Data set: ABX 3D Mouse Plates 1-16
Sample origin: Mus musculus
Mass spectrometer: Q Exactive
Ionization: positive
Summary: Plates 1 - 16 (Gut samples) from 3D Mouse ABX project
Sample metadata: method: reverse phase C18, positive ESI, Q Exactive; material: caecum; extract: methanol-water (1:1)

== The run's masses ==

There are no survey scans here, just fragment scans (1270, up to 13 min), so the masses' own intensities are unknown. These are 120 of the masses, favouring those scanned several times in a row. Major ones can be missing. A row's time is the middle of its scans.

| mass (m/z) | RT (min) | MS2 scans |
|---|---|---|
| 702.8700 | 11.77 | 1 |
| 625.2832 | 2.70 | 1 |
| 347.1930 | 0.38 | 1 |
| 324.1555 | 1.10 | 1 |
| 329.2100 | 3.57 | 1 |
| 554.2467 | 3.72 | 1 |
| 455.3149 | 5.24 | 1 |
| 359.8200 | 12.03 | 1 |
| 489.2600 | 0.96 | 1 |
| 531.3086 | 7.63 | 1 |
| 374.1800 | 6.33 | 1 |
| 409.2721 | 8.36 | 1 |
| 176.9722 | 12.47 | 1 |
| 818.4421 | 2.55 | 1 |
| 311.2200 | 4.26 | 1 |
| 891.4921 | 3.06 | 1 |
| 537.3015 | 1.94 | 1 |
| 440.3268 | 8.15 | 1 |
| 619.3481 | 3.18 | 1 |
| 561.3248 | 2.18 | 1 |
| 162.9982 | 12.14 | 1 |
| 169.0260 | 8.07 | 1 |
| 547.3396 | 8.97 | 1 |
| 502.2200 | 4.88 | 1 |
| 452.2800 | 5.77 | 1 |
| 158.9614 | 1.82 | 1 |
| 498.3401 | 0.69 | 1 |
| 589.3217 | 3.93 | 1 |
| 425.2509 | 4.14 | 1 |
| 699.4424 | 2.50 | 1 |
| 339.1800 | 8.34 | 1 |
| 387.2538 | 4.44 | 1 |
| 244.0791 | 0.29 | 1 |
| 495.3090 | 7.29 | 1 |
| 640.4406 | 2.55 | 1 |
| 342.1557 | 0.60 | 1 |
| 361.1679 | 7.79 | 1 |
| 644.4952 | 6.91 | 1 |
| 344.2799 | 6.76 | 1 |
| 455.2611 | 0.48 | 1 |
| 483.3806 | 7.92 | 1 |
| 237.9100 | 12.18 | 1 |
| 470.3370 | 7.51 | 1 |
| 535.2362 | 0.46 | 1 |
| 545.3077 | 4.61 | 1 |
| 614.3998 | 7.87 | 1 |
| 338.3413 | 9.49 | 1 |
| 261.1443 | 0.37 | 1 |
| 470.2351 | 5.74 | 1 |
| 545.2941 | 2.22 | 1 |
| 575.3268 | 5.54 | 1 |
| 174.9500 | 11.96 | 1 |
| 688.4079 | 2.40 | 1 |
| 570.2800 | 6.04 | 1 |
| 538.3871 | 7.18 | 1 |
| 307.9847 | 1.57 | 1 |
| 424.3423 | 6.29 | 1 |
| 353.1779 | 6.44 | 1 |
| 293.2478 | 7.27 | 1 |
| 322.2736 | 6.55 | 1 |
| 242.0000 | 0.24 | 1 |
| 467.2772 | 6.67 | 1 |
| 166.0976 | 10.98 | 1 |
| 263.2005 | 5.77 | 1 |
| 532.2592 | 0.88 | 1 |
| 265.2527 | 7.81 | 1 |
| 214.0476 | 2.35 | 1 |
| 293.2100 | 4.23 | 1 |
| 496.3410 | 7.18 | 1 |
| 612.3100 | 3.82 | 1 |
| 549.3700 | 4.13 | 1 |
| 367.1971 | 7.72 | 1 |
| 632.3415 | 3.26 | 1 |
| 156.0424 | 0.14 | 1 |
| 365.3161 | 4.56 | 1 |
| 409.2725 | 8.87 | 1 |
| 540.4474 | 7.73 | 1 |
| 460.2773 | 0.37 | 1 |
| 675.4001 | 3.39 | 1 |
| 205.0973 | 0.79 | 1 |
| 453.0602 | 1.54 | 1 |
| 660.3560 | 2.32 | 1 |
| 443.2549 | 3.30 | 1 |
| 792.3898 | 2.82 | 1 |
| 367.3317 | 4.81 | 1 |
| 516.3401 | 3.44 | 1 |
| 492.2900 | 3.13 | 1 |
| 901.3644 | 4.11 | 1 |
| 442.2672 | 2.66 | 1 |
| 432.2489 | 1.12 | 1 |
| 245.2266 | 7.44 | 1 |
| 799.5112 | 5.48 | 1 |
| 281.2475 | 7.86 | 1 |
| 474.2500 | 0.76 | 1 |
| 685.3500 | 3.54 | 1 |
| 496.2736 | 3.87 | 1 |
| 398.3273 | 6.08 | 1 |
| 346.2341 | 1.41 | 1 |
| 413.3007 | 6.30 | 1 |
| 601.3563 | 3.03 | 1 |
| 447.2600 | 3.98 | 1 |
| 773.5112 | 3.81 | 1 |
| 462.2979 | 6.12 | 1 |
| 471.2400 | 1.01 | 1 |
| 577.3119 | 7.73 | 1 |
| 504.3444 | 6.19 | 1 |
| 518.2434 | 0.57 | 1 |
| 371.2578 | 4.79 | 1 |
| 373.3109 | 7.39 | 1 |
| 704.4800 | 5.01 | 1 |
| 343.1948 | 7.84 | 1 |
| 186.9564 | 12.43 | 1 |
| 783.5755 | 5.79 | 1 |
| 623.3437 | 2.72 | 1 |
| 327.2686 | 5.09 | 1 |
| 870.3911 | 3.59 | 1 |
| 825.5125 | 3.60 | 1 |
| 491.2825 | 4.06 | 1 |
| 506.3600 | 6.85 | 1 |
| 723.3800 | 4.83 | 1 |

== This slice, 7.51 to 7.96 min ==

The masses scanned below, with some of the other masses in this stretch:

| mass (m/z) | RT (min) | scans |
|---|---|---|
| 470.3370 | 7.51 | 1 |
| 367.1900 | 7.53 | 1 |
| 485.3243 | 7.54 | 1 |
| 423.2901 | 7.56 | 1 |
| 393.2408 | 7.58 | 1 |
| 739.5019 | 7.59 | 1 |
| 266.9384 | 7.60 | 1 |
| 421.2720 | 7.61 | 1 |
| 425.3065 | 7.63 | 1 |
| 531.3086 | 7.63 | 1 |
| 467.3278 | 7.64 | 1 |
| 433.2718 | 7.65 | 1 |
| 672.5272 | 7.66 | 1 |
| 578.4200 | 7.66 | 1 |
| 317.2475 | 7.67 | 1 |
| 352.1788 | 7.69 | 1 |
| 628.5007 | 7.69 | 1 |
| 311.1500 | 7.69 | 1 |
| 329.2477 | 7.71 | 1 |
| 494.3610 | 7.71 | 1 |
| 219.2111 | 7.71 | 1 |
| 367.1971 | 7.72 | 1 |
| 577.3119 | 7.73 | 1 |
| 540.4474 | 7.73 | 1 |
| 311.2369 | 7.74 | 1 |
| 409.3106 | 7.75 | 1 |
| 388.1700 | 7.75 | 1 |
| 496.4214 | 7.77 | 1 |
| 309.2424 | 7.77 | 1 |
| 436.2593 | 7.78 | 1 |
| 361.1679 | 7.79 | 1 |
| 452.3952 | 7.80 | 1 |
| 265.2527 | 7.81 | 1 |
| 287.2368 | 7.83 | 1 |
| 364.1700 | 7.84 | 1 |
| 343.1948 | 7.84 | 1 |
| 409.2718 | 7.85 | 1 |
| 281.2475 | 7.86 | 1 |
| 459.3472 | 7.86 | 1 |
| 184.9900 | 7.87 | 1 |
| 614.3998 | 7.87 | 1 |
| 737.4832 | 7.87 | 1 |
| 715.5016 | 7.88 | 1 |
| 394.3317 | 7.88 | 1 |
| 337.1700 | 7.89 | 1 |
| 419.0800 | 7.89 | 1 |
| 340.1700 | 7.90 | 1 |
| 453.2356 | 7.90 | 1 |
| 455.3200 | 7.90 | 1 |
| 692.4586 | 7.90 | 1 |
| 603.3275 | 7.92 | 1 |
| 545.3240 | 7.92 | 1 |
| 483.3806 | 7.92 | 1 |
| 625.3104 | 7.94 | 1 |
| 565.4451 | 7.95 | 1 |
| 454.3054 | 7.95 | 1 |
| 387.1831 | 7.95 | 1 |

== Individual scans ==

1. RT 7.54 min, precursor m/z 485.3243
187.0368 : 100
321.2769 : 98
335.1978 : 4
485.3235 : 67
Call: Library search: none. Tentative formulas, best first: C28H46NaO5+, score 0.08.

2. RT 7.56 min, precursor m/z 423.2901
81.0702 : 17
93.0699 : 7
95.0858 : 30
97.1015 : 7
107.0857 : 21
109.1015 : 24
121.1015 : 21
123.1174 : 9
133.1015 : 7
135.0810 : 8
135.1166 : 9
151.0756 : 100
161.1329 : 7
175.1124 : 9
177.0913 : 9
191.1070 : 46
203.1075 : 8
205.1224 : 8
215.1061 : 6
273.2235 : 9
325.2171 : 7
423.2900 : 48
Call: The ion is C28H39O3+.
Assigned peaks:
  81.0702 = C6H9+
  93.0699 = C7H9+
  95.0858 = C7H11+
  97.1015 = C7H13+
  107.0857 = C8H11+
  109.1015 = C8H13+
  121.1015 = C9H13+
  123.1174 = C9H15+
  133.1015 = C10H13+
  135.0810 = C9H11O+
  135.1166 = C10H15+
  151.0756 = C9H11O2+
  161.1329 = C12H17+
  175.1124 = C12H15O+
  177.0913 = C11H13O2+
  191.1070 = C12H15O2+
  203.1075 = C13H15O2+
  205.1224 = C13H17O2+
  215.1061 = C14H15O2+
  325.2171 = C22H29O2+ loss of C6H10O
  423.2900 = C28H39O3+ (precursor)

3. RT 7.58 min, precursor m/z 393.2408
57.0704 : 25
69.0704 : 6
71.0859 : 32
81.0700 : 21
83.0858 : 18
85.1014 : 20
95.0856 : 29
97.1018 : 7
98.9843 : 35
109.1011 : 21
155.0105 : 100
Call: The ion is C19H38O6P+.
Assigned peaks:
  57.0704 = C4H9+
  69.0704 = C5H9+
  71.0859 = C5H11+
  81.0700 = C6H9+
  83.0858 = C6H11+
  85.1014 = C6H13+
  95.0856 = C7H11+
  97.1018 = C7H13+
  98.9843 = H4O4P+
  109.1011 = C8H13+
  155.0105 = C3H8O5P+

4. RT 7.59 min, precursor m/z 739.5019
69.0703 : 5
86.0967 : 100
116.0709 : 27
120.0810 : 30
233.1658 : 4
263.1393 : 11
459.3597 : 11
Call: C42H67N4O7+; most likely C42H66N4O7 as [M+H]+. No structure assigned.
Assigned peaks:
  69.0703 = C5H9+
  86.0967 = C5H12N+
  116.0709 = C5H10NO2+
  120.0810 = C8H10N+
  263.1393 = C14H19N2O3+
  459.3597 = C28H47N2O3+
Ranked candidates for C42H66N4O7 [M+H]+:
  CCCCCC=CCC=CCCCCCCCC(=O)NC(C(=O)NC(C(=O)NC(Cc1ccccc1)C(=O)N1CCCC1C(=O)O)C(C)CC)C(C)O (in silico) 18%
  something else 82%

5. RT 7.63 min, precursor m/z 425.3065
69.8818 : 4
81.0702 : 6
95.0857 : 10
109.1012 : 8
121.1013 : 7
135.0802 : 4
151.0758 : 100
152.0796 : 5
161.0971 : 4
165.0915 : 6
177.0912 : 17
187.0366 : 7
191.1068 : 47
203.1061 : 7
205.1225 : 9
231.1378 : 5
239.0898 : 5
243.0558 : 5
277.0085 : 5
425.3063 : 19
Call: The ion is C28H41O3+.
Assigned peaks:
  81.0702 = C6H9+
  95.0857 = C7H11+
  109.1012 = C8H13+
  121.1013 = C9H13+
  135.0802 = C9H11O+
  151.0758 = C9H11O2+
  161.0971 = C11H13O+
  165.0915 = C10H13O2+
  177.0912 = C11H13O2+
  191.1068 = C12H15O2+
  203.1061 = C13H15O2+
  205.1225 = C13H17O2+
  231.1378 = C15H19O2+ loss of C13H22O
  425.3063 = C28H41O3+ (precursor)

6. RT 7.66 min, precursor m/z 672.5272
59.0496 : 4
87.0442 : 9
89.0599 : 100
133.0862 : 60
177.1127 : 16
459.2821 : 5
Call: C34H74NO11+; most likely C34H70O11 as [M+NH4]+. No structure assigned. Likely class: Organooxygen compounds.
Assigned peaks:
  59.0496 = C3H7O+
  87.0442 = C4H7O2+
  89.0599 = C4H9O2+
  133.0862 = C6H13O3+
  177.1127 = C8H17O4+
  459.2821 = C20H43O11+
Ranked candidates for C34H70O11 [M+NH4]+:
  CCCCCCCCCCCCCCOCCOCCOCCOCCOCCOCCOCCOCCOCCOCCO 28%
  CCCCCCCCCCCCC(C)OCCOCCOCCOCCOCCOCCOCCOCCOCCOCCO (in silico) 5%
  something else 67%

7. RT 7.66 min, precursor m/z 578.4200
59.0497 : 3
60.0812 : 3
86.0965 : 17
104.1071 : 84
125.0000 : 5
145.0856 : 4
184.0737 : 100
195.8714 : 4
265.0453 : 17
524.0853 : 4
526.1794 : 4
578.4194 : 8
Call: Fragments are those of a lysophosphatidylcholine. Mass fits LPC 22:1, C30H60NO7P, as [M+H]+.
Assigned peaks:
  86.0965 = C5H12N+
  104.1071 = C5H14NO+
  125.0000 = C2H6O4P+
  184.0737 = C5H15NO4P+
  578.4194 = C30H61NO7P+ (precursor)

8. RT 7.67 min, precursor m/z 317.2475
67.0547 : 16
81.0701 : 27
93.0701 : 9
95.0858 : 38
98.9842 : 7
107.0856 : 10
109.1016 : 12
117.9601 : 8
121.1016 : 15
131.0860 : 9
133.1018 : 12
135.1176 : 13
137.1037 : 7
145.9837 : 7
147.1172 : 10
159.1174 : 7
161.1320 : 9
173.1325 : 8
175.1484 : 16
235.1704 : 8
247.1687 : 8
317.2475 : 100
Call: The ion is C21H33O2+.
Assigned peaks:
  67.0547 = C5H7+
  81.0701 = C6H9+
  93.0701 = C7H9+
  95.0858 = C7H11+
  107.0856 = C8H11+
  109.1016 = C8H13+
  121.1016 = C9H13+ loss of C12H20O2
  131.0860 = C10H11+ loss of C11H22O2
  133.1018 = C10H13+ loss of C11H20O2
  135.1176 = C10H15+ loss of C11H18O2
  147.1172 = C11H15+ loss of C10H18O2
  159.1174 = C12H15+ loss of C9H18O2
  161.1320 = C12H17+ loss of C9H16O2
  173.1325 = C13H17+ loss of C8H16O2
  175.1484 = C13H19+ loss of C8H14O2
  235.1704 = C15H23O2+ loss of C6H10
  247.1687 = C16H23O2+ loss of C5H10
  317.2475 = C21H33O2+ (precursor)

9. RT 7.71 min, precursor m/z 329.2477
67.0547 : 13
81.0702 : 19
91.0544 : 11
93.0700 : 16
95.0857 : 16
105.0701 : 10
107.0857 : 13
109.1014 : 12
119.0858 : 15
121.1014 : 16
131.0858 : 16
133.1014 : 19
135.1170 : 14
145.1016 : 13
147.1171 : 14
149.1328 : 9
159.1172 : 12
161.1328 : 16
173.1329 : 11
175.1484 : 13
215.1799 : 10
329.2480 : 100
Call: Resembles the [M+H-H2O]+ spectrum of FA 20:4;O (m/z 303.2319); the precursor differs by +C2H2. Ion formula C22H33O2+. Probably C2H2 more (two carbons and a double bond); the site is not known. The formula is firmer than the structure.
Assigned peaks:
  67.0547 = C5H7+
  81.0702 = C6H9+
  91.0544 = C7H7+
  93.0700 = C7H9+
  95.0857 = C7H11+
  105.0701 = C8H9+
  107.0857 = C8H11+
  109.1014 = C8H13+
  119.0858 = C9H11+
  121.1014 = C9H13+
  131.0858 = C10H11+ loss of C12H22O2
  133.1014 = C10H13+ loss of C12H20O2
  135.1170 = C10H15+ loss of C12H18O2
  145.1016 = C11H13+ loss of C11H20O2
  147.1171 = C11H15+ loss of C11H18O2
  149.1328 = C11H17+ loss of C11H16O2
  159.1172 = C12H15+ loss of C10H18O2
  161.1328 = C12H17+ loss of C10H16O2
  173.1329 = C13H17+ loss of C9H16O2
  175.1484 = C13H19+ loss of C9H14O2
  215.1799 = C16H23+ loss of C6H10O2
  329.2480 = C22H33O2+ (precursor)

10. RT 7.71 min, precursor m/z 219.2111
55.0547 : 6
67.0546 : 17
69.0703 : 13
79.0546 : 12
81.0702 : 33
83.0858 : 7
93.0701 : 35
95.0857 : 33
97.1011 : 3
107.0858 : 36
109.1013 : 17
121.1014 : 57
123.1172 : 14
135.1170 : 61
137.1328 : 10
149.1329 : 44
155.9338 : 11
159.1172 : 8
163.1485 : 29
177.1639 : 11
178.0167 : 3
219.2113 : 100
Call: The ion is C16H27+.
Assigned peaks:
  55.0547 = C4H7+ loss of C12H20
  67.0546 = C5H7+ loss of C11H20
  69.0703 = C5H9+ loss of C11H18
  79.0546 = C6H7+ loss of C10H20
  81.0702 = C6H9+ loss of C10H18
  83.0858 = C6H11+ loss of C10H16
  93.0701 = C7H9+ loss of C9H18
  95.0857 = C7H11+ loss of C9H16
  97.1011 = C7H13+ loss of C9H14
  107.0858 = C8H11+ loss of C8H16
  109.1013 = C8H13+ loss of C8H14
  121.1014 = C9H13+ loss of C7H14
  123.1172 = C9H15+ loss of C7H12
  135.1170 = C10H15+ loss of C6H12
  137.1328 = C10H17+ loss of C6H10
  149.1329 = C11H17+ loss of C5H10
  163.1485 = C12H19+ loss of C4H8
  177.1639 = C13H21+ loss of C3H6
  219.2113 = C16H27+ (precursor)

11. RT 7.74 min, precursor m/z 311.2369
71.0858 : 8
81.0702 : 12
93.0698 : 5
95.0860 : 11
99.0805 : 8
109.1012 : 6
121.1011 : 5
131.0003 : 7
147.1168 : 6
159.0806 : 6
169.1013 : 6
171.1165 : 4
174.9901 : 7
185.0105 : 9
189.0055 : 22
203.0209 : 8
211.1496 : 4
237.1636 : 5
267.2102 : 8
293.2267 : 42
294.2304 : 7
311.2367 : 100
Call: The ion is C22H31O+.
Assigned peaks:
  71.0858 = C5H11+
  81.0702 = C6H9+
  93.0698 = C7H9+
  95.0860 = C7H11+
  99.0805 = C6H11O+
  109.1012 = C8H13+
  121.1011 = C9H13+ loss of C13H18O
  147.1168 = C11H15+ loss of C11H16O
  159.0806 = C11H11O+ loss of C11H20
  169.1013 = C13H13+ loss of C9H18O
  171.1165 = C13H15+ loss of C9H16O
  237.1636 = C18H21+ loss of C4H10O
  267.2102 = C20H27+ loss of C2H4O
  293.2267 = C22H29+ loss of H2O
  311.2367 = C22H31O+ (precursor)

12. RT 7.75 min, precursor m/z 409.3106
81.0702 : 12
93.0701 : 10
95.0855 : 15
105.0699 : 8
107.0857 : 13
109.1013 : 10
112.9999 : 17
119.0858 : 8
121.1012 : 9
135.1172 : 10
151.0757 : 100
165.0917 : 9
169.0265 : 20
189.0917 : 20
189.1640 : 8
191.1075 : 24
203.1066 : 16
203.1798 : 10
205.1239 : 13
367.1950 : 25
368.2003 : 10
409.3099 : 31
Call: The ion is C28H41O2+.
Assigned peaks:
  81.0702 = C6H9+
  93.0701 = C7H9+
  95.0855 = C7H11+
  105.0699 = C8H9+
  107.0857 = C8H11+
  109.1013 = C8H13+
  119.0858 = C9H11+
  121.1012 = C9H13+
  135.1172 = C10H15+
  151.0757 = C9H11O2+
  165.0917 = C10H13O2+
  189.0917 = C12H13O2+
  189.1640 = C14H21+
  191.1075 = C12H15O2+
  203.1066 = C13H15O2+
  203.1798 = C15H23+
  409.3099 = C28H41O2+ (precursor)

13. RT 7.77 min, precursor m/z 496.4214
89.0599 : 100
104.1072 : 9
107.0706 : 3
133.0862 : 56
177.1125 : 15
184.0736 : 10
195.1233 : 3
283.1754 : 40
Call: C26H58NO7+; most likely C26H54O7 as [M+NH4]+. No structure assigned.
Assigned peaks:
  283.1754 = C12H27O7+

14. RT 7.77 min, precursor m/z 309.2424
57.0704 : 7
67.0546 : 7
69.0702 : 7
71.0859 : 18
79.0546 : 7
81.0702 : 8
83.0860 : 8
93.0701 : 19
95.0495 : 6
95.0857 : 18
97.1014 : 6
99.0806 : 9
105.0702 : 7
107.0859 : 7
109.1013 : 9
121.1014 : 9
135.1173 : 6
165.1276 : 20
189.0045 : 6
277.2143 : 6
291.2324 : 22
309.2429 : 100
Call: The ion is C19H33O3+.
Assigned peaks:
  57.0704 = C4H9+
  67.0546 = C5H7+
  69.0702 = C5H9+
  71.0859 = C5H11+
  79.0546 = C6H7+
  81.0702 = C6H9+
  83.0860 = C6H11+
  93.0701 = C7H9+
  95.0495 = C6H7O+
  95.0857 = C7H11+
  97.1014 = C7H13+
  99.0806 = C6H11O+
  105.0702 = C8H9+
  107.0859 = C8H11+
  109.1013 = C8H13+
  121.1014 = C9H13+ loss of C10H20O3
  135.1173 = C10H15+ loss of C9H18O3
  165.1276 = C11H17O+ loss of C8H16O2
  291.2324 = C19H31O2+ loss of H2O
  309.2429 = C19H33O3+ (precursor)

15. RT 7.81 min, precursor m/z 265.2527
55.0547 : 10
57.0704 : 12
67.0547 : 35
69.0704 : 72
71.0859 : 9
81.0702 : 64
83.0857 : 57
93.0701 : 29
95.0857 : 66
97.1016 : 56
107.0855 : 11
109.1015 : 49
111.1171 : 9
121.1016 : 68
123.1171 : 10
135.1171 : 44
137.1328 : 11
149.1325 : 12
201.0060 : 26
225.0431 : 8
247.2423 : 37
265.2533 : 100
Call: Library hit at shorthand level: FA 18:1 | C18H34O2 | [M+H-H2O]+.
Assigned peaks:
  55.0547 = C4H7+
  57.0704 = C4H9+
  67.0547 = C5H7+ loss of C13H26O
  69.0704 = C5H9+ loss of C13H24O
  71.0859 = C5H11+ loss of C13H22O
  81.0702 = C6H9+ loss of C12H24O
  83.0857 = C6H11+ loss of C12H22O
  93.0701 = C7H9+ loss of C11H24O
  95.0857 = C7H11+ loss of C11H22O
  97.1016 = C7H13+ loss of C11H20O
  107.0855 = C8H11+ loss of C10H22O
  109.1015 = C8H13+ loss of C10H20O
  111.1171 = C8H15+ loss of C10H18O
  121.1016 = C9H13+ loss of C9H20O
  123.1171 = C9H15+ loss of C9H18O
  135.1171 = C10H15+ loss of C8H18O
  137.1328 = C10H17+ loss of C8H16O
  149.1325 = C11H17+ loss of C7H16O
  247.2423 = C18H31+ loss of H2O
  265.2533 = C18H33O+ (precursor)

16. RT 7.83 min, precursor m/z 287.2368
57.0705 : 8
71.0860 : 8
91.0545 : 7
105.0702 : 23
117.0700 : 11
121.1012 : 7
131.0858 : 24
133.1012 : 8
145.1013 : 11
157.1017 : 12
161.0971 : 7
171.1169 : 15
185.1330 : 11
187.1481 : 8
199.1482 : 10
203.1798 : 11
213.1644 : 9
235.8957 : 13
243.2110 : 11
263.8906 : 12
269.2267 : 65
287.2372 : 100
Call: The ion is C20H31O+.
Assigned peaks:
  57.0705 = C4H9+
  71.0860 = C5H11+
  91.0545 = C7H7+ loss of C13H24O
  105.0702 = C8H9+ loss of C12H22O
  117.0700 = C9H9+ loss of C11H22O
  121.1012 = C9H13+ loss of C11H18O
  131.0858 = C10H11+ loss of C10H20O
  133.1012 = C10H13+ loss of C10H18O
  145.1013 = C11H13+ loss of C9H18O
  157.1017 = C12H13+ loss of C8H18O
  161.0971 = C11H13O+ loss of C9H18
  171.1169 = C13H15+ loss of C7H16O
  185.1330 = C14H17+ loss of C6H14O
  187.1481 = C14H19+ loss of C6H12O
  199.1482 = C15H19+ loss of C5H12O
  203.1798 = C15H23+ loss of C5H8O
  213.1644 = C16H21+ loss of C4H10O
  243.2110 = C18H27+ loss of C2H4O
  269.2267 = C20H29+ loss of H2O
  287.2372 = C20H31O+ (precursor)

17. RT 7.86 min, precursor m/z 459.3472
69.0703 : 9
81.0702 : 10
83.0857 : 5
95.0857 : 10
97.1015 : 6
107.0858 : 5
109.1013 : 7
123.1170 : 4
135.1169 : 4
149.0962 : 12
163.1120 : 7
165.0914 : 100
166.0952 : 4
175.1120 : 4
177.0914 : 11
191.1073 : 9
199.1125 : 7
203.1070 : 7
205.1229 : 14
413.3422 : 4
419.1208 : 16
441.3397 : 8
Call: The ion is C29H47O4+.
Assigned peaks:
  69.0703 = C5H9+
  81.0702 = C6H9+
  83.0857 = C6H11+
  95.0857 = C7H11+
  97.1015 = C7H13+
  107.0858 = C8H11+
  109.1013 = C8H13+
  149.0962 = C10H13O+
  163.1120 = C11H15O+
  165.0914 = C10H13O2+
  175.1120 = C12H15O+
  177.0914 = C11H13O2+
  191.1073 = C12H15O2+
  199.1125 = C14H15O+
  203.1070 = C13H15O2+
  205.1229 = C13H17O2+
  413.3422 = C28H45O2+ loss of CH2O2

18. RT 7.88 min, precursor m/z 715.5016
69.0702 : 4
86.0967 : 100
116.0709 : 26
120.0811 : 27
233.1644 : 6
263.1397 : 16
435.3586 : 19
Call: C40H67N4O7+; most likely C40H66N4O7 as [M+H]+. No structure assigned. Likely class: Polypeptides.
Assigned peaks:
  69.0702 = C5H9+
  86.0967 = C5H12N+
  116.0709 = C5H10NO2+
  120.0811 = C8H10N+
  233.1644 = C14H21N2O+
  263.1397 = C14H19N2O3+
  435.3586 = C26H47N2O3+

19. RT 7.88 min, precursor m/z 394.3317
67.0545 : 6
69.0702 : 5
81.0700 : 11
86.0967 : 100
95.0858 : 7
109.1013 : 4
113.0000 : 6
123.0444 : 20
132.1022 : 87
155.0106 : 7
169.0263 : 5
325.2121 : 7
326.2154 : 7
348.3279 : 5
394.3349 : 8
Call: C24H43NO3, seen as [M+H]+: FA 18:2 amide of leucine.
Assigned peaks:
  67.0545 = C5H7+
  69.0702 = C5H9+
  81.0700 = C6H9+
  86.0967 = C5H12N+
  95.0858 = C7H11+
  109.1013 = C8H13+
  123.0444 = C7H7O2+
  132.1022 = C6H14NO2+
  394.3349 = C24H44NO3+ (precursor)

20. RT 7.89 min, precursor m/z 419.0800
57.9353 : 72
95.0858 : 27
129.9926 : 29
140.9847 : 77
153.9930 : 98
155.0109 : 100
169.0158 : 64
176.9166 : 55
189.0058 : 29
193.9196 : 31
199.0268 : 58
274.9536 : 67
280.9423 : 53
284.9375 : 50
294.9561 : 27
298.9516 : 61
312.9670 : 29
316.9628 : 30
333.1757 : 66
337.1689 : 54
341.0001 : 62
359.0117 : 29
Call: Reads as inorganic or metal-containing ion.

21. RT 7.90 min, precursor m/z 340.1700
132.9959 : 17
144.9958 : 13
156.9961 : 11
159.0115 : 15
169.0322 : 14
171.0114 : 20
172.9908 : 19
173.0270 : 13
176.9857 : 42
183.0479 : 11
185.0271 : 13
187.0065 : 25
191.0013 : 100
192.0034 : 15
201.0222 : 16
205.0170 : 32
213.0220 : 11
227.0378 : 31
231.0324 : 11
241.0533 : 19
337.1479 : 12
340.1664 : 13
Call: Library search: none. No confident formula.

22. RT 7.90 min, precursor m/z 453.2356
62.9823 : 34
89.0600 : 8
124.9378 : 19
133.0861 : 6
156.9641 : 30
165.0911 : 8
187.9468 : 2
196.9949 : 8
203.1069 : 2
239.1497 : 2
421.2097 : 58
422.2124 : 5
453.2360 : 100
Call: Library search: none. No confident formula. Neutral losses: CH4O to 421.2097. By mass alone: 133.0861 C6H13O3+, 89.0600 C4H9O2+.

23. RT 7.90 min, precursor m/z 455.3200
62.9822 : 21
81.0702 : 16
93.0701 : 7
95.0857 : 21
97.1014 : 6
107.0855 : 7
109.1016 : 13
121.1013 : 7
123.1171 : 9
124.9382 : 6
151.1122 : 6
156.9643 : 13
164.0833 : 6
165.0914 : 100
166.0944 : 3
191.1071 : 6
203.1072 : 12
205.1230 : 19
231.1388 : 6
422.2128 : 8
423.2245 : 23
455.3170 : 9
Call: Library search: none. No confident formula. By mass alone: 151.1122 C10H15O+, 123.1171 C9H15+, 121.1013 C9H13+, 109.1016 C8H13+, 107.0855 C8H11+, 97.1014 C7H13+, 95.0857 C7H11+, 93.0701 C7H9+, 81.0702 C6H9+.

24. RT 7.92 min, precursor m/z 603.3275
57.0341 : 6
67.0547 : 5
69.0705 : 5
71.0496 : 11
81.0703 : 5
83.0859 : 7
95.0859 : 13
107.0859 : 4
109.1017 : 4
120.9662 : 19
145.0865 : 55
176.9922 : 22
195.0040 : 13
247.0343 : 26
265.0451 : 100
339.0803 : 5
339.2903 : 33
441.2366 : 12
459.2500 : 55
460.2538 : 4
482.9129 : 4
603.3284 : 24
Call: Best ion formula, uncertain: C28H53NaO10P+.
Assigned peaks:
  57.0341 = C3H5O+
  67.0547 = C5H7+
  69.0705 = C5H9+
  71.0496 = C4H7O+
  81.0703 = C6H9+
  83.0859 = C6H11+
  95.0859 = C7H11+
  109.1017 = C8H13+
  145.0865 = C7H13O3+
  176.9922 = C3H7NaO5P+
  195.0040 = C3H9NaO6P+
  247.0343 = C7H13NaO6P+
  265.0451 = C7H15NaO7P+
  339.2903 = C21H39O3+
  603.3284 = C28H53NaO10P+ (precursor)

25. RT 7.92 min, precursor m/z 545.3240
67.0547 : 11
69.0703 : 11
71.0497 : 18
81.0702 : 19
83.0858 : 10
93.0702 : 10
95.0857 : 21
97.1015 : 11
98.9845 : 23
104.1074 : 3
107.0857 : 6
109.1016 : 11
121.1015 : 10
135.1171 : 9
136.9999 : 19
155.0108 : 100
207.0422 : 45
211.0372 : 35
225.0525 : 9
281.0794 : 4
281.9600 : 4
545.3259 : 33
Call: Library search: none. Tentative formulas, best first: C28H50O8P+, score 0.42. By mass alone: 135.1171 C10H15+, 121.1015 C9H13+, 109.1016 C8H13+, 107.0857 C8H11+, 97.1015 C7H13+, 95.0857 C7H11+, 93.0702 C7H9+, 83.0858 C6H11+, 81.0702 C6H9+, 71.0497 C4H7O+, 69.0703 C5H9+, 67.0547 C5H7+.

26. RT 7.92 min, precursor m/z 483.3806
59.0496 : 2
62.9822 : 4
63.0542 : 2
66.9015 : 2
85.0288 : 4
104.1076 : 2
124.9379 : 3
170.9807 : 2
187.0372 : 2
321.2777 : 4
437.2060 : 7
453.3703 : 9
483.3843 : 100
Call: Best ion formula, uncertain: C30H52NaO3+. This scan alone may not settle the call.
Assigned peaks:
  59.0496 = C3H7O+
  85.0288 = C4H5O2+
  187.0372 = C9H8NaO3+
  321.2777 = C19H38NaO2+ loss of C11H14O
  453.3703 = C29H50NaO2+ loss of CH2O
  483.3843 = C30H52NaO3+ (precursor)

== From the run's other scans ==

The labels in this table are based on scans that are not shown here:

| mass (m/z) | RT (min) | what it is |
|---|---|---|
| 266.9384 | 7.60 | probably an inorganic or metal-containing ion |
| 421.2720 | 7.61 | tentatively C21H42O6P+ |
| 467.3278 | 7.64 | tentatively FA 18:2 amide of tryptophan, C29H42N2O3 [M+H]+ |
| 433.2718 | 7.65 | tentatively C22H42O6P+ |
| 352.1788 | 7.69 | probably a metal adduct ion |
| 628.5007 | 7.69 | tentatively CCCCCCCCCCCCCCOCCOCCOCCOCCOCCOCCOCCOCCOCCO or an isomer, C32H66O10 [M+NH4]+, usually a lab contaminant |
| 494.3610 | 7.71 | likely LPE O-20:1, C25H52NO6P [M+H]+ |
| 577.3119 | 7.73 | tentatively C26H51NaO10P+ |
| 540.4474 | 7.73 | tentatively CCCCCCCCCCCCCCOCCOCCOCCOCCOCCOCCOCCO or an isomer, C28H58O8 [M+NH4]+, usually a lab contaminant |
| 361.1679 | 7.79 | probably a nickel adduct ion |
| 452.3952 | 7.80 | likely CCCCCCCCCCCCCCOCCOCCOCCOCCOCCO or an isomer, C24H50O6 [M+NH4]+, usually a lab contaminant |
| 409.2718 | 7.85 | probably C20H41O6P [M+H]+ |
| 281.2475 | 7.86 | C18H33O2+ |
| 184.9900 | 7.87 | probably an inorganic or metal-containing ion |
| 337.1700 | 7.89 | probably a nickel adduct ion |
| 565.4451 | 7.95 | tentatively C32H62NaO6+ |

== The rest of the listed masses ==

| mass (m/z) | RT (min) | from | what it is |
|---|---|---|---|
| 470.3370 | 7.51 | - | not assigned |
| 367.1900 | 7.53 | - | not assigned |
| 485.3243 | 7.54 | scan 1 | not assigned |
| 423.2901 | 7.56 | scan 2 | C28H39O3+ |
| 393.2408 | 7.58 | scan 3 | C19H38O6P+ |
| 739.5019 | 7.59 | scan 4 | probably C42H66N4O7 [M+H]+ |
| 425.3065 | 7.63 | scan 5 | C28H41O3+ |
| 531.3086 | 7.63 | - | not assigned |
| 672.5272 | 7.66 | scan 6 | probably C34H70O11 [M+NH4]+, in a PEG-type series, so probably a contaminant |
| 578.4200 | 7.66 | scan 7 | LPC 22:1, C30H60NO7P [M+H]+ |
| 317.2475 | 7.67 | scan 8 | C21H33O2+ |
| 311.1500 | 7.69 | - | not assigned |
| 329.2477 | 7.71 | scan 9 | C22H33O2+ |
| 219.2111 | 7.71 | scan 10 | C16H27+ |
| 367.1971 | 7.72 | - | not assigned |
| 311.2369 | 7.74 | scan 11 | C22H31O+ |
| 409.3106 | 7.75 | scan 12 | C28H41O2+ |
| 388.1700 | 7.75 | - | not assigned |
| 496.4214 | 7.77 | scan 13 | probably C26H54O7 [M+NH4]+, in a PEG-type series, so probably a contaminant |
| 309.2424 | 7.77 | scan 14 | C19H33O3+ |
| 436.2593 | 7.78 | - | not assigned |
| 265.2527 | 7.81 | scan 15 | putatively FA 18:1, C18H34O2 [M+H-H2O]+ |
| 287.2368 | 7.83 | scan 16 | C20H31O+ |
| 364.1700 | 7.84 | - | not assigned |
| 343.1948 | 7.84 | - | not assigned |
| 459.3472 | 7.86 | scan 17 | C29H47O4+ |
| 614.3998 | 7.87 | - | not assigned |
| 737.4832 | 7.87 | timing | probably [M+Na]+ of the molecule that gives 715.5016 (C40H66N4O7) |
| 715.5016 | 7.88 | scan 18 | probably C40H66N4O7 [M+H]+ |
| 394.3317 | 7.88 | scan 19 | putatively FA 18:2 amide of leucine, C24H43NO3 [M+H]+ |
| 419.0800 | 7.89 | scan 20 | probably an inorganic or metal-containing ion |
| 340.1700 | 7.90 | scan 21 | not assigned |
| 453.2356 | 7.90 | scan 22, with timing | probably [M+2Na-H]+ of the molecule that gives 409.2718 (C20H41O6P) |
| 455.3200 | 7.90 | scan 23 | not assigned |
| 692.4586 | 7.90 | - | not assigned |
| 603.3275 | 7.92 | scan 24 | tentatively C28H53NaO10P+ |
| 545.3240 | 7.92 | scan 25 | not assigned |
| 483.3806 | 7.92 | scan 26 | tentatively C30H52NaO3+ |
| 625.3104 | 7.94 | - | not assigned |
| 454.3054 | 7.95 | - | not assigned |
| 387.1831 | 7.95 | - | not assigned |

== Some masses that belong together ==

- At 7.85 min, 2 masses probably come from one molecule, C20H41O6P: 409.2718 [M+H]+ and 453.2356 [M+2Na-H]+.
- At 7.88 min, 2 masses probably come from one molecule, C40H66N4O7: 715.5016 [M+H]+ and 737.4832 [M+Na]+.